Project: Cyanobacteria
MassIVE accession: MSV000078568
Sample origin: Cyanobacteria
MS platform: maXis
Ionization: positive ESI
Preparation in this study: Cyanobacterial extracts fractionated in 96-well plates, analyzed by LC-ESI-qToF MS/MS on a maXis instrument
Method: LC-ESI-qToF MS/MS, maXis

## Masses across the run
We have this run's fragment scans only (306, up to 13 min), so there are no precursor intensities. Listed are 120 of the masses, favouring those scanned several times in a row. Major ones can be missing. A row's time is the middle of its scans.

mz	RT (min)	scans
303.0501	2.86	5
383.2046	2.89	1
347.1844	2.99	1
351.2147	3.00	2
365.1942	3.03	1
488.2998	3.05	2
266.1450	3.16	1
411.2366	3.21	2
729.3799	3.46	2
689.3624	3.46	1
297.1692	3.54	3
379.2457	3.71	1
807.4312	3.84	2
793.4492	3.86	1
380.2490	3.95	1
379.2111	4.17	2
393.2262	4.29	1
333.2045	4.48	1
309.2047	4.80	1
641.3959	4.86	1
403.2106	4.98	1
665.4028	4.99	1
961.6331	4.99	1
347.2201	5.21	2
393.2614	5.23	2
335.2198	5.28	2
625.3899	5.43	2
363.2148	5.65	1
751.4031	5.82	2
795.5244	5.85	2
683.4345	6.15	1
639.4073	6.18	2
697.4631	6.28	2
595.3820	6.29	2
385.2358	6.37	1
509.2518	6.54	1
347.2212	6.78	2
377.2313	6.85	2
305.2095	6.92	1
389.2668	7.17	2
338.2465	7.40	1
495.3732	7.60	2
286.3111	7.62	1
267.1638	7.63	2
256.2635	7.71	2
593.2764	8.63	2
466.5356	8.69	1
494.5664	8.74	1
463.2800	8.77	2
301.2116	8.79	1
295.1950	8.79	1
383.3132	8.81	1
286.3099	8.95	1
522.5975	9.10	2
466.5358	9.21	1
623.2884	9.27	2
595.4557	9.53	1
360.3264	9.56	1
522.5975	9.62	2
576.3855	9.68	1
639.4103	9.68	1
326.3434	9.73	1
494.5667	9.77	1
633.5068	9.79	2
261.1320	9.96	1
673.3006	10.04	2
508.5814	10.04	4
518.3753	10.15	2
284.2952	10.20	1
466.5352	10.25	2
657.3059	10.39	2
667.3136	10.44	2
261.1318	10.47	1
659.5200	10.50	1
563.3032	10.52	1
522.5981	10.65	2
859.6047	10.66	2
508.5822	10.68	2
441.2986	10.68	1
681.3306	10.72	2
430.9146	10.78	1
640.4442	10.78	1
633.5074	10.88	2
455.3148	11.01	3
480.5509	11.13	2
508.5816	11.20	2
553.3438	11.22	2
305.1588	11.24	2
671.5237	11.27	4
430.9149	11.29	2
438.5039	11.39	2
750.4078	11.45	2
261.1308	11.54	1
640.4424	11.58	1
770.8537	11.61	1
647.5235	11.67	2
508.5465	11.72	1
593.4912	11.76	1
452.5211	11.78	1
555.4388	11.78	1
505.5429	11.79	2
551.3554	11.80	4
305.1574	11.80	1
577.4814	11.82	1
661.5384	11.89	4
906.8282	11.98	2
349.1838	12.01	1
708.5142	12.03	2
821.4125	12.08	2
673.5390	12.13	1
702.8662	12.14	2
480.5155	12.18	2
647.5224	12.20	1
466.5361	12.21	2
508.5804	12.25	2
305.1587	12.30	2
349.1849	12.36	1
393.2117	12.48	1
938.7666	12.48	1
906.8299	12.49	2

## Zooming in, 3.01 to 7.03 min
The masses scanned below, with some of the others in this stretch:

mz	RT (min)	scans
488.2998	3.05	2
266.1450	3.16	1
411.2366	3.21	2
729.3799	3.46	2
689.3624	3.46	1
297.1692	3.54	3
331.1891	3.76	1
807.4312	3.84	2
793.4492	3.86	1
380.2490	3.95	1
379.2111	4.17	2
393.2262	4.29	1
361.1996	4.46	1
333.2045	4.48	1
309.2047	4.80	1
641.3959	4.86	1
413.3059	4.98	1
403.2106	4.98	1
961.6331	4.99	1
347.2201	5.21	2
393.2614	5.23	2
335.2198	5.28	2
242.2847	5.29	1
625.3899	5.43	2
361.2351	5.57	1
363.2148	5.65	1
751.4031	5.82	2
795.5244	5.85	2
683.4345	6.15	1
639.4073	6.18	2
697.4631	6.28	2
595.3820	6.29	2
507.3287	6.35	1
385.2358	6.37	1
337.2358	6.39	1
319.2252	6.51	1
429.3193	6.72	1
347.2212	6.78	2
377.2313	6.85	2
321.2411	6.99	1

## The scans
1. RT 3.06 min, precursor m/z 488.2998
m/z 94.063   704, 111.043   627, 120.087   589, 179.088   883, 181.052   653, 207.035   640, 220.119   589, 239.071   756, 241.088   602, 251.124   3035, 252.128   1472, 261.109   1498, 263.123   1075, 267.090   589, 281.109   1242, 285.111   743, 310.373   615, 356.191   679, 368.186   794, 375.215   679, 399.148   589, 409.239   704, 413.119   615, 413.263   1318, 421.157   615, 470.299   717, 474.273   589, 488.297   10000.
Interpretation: Tentative composition C26H43NNaO6+. A better scan would help confirm this.
Annotated peaks:
- 220.119: C9H18NO5+
- 239.071: C15H11O3+
- 251.124: C12H20NaO4+
- 263.123: C13H20NaO4+
- 285.111: C15H18NaO4+
- 413.263: C24H38NaO4+
- 488.297: C26H43NNaO6+ (precursor)

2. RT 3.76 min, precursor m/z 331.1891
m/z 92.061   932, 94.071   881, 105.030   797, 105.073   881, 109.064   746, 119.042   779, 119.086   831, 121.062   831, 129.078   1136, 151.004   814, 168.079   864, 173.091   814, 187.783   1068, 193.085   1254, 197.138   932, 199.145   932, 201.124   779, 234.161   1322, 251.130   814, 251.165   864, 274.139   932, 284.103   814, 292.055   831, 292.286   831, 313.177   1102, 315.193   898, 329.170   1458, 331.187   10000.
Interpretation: Tentative composition C20H27O4+. A better scan would help confirm this.

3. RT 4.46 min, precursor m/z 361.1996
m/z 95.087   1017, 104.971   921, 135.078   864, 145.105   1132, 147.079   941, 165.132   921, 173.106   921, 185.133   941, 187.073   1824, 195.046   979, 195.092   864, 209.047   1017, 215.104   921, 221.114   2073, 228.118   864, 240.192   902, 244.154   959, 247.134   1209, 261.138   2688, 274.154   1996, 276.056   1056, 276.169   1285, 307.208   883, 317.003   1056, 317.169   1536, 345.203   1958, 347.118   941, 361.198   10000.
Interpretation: Tentative composition C17H25N6O3+. The call may need more than this one scan.
Annotated peaks:
- 95.087: C7H11+
- 135.078: C4H11N2O3+
- 173.106: C11H13N2+
- 187.073: C8H7N6+
- 195.046: C13H7O2+
- 195.092: C13H11N2+
- 244.154: C13H18N5+
- 274.154: C15H20N3O2+
- 276.169: C15H22N3O2+
- 317.169: C15H21N6O2+
- 361.198: C17H25N6O3+ (precursor)
Possible structures for C17H24N6O3 [M+H]+ (probability):
- tryptophylarginine, NC(N)=NCCCC(NC(=O)C(N)Cc1c[nH]c2ccccc12)C(=O)O, p=18%
- other, p=82%

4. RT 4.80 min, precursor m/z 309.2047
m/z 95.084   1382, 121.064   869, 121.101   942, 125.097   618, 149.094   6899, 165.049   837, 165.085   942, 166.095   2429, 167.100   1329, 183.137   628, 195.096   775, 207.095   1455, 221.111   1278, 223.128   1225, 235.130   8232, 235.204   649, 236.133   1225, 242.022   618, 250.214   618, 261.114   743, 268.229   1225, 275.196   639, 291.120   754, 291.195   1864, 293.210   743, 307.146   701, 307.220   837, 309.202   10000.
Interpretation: Ion C16H30NaO4+, likely [M+Na]+ of C16H30O4; structure open. A better scan would help confirm this.
Annotated peaks:
- 121.101: C9H13+
- 125.097: C8H13O+
- 149.094: C8H14NaO+
- 223.128: C11H20NaO3+
- 235.130: C12H20NaO3+
- 235.204: C14H28NaO+
- 291.195: C16H28NaO3+
- 309.202: C16H30NaO4+ (precursor)

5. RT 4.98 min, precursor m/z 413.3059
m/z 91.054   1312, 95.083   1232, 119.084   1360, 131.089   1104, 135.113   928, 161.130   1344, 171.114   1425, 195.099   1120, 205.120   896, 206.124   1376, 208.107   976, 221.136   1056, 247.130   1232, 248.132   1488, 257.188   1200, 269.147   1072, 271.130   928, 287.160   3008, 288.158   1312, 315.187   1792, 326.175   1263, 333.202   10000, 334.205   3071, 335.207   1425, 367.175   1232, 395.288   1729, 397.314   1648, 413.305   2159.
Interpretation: Tentative composition C27H41O3+. The call may need more than this one scan. Some main peaks are unassigned, so the spectrum may be mixed.

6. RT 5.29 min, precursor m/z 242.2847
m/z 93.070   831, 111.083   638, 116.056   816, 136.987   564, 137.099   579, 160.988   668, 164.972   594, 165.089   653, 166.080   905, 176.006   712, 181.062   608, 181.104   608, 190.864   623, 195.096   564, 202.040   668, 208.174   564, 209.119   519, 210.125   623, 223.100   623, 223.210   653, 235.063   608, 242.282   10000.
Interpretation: Tentative composition C16H36N+. A better scan would help confirm this.

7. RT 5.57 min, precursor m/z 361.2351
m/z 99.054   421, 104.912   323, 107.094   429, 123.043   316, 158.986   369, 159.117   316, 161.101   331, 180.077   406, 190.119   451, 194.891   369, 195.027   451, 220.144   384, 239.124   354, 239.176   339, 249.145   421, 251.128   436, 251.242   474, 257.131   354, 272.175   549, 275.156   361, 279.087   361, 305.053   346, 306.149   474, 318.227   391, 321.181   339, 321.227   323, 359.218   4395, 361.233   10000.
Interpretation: Tentative composition C22H33O4+. A better scan would help confirm this.

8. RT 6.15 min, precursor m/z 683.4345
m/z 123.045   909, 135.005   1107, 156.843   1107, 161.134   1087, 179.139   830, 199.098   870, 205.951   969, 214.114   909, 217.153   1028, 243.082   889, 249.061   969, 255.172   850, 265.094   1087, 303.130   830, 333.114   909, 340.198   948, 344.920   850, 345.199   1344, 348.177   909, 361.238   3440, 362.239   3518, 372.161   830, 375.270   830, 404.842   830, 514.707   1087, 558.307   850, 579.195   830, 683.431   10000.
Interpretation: Tentative composition C35H64NaO11+. This ion alone may not settle the call.
Annotated peaks:
- 123.045: C7H7O2+
- 135.005: C5H4NaO3+
- 179.139: C10H20NaO+
- 199.098: C10H15O4+
- 265.094: C10H17O8+
- 303.130: C10H23O10+
- 683.431: C35H64NaO11+ (precursor)

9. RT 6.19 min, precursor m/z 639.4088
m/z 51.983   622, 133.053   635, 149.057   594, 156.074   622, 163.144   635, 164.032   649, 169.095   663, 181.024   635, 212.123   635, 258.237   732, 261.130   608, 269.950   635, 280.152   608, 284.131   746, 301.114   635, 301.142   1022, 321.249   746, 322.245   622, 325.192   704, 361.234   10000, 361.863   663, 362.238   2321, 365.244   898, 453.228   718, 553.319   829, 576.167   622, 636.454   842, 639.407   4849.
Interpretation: Tentatively Nonoxynol-9, CCCCCCCCCc1ccc(OCCOCCOCCOCCOCCOCCOCCOCCOCCO)cc1 or a related isomer (C33H60O10, [M+Na]+). This ion alone may not settle the call.
Annotated peaks:
- 149.057: C7H10NaO2+
- 301.114: C10H21O10+
- 361.234: C20H34NaO4+
- 639.407: C33H60NaO10+ (precursor)

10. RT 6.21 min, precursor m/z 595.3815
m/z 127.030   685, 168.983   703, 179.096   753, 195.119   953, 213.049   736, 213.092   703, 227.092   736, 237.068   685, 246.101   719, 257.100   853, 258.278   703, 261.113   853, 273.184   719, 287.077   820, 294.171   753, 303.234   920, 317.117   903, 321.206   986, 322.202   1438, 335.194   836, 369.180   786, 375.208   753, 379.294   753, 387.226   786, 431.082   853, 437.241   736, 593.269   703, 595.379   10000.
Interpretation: Tentative composition C31H56NaO9+. This ion alone may not settle the call.

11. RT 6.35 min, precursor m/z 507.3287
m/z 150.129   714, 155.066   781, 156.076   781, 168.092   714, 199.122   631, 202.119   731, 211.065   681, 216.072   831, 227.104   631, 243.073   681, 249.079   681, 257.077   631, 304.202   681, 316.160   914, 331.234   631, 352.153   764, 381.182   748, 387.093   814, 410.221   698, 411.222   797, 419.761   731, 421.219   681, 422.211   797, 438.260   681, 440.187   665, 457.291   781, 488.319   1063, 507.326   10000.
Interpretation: Tentative composition C29H47O7+. A better scan would help confirm this.

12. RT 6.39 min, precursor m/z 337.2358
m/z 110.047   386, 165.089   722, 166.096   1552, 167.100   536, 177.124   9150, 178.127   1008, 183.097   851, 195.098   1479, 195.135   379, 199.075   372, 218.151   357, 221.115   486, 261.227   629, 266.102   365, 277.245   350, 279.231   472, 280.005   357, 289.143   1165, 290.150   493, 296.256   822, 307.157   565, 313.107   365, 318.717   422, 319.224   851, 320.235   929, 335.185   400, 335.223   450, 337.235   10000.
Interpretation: Tentative composition C20H33O4+. A better scan would help confirm this. Some main peaks are unassigned, so the spectrum may be mixed.

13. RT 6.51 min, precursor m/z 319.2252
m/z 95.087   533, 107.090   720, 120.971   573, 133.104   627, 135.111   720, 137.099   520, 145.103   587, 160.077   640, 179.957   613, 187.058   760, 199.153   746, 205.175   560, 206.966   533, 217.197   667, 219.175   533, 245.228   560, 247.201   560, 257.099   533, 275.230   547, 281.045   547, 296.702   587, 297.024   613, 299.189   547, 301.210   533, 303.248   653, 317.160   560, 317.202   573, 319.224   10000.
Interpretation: Tentative composition C20H31O3+. A better scan would help confirm this.

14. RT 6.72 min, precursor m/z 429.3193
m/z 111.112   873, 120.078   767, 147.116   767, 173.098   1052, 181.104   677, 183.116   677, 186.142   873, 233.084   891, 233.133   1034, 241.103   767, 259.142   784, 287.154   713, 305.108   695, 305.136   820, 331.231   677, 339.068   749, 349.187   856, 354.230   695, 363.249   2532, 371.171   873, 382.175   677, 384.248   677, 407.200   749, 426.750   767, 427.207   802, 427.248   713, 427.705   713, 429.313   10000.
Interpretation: Tentative composition C22H46NaO6+. This ion alone may not settle the call.

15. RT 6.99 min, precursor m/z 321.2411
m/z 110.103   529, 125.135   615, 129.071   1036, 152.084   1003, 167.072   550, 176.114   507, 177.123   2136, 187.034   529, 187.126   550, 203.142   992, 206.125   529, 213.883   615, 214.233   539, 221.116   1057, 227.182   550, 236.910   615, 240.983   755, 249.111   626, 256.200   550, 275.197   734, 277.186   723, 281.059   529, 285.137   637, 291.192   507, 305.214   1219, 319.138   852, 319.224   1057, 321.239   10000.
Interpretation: Tentative composition C20H33O3+. A better scan would help confirm this.

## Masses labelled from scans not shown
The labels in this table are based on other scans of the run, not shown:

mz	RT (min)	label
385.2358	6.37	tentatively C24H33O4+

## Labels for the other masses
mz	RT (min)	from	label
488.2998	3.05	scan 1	tentatively C26H43NNaO6+
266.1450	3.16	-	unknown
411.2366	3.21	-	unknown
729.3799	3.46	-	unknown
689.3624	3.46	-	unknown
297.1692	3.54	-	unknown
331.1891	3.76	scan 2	tentatively C20H27O4+
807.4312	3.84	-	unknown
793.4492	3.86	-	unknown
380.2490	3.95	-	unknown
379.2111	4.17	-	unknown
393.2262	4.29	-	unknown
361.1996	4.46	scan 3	tentatively C17H25N6O3+
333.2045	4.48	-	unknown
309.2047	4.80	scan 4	probably C16H30O4 [M+Na]+
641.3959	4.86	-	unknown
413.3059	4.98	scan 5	tentatively C27H41O3+ (the spectrum may be mixed)
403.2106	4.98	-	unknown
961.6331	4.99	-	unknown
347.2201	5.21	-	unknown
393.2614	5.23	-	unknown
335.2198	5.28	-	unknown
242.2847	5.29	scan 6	tentatively C16H36N+
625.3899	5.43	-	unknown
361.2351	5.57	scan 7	tentatively C22H33O4+
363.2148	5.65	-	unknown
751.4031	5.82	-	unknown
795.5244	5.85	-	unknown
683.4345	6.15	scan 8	tentatively C35H64NaO11+
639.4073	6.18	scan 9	tentatively Nonoxynol-9 or an isomer, C33H60O10 [M+Na]+, usually a lab contaminant
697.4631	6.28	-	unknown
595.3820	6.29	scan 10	tentatively C31H56NaO9+
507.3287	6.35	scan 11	tentatively C29H47O7+
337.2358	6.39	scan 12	tentatively C20H33O4+ (the spectrum may be mixed)
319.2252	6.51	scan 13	tentatively C20H31O3+
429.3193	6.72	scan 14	tentatively C22H46NaO6+
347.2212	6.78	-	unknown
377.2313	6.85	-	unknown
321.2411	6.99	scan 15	tentatively C20H33O3+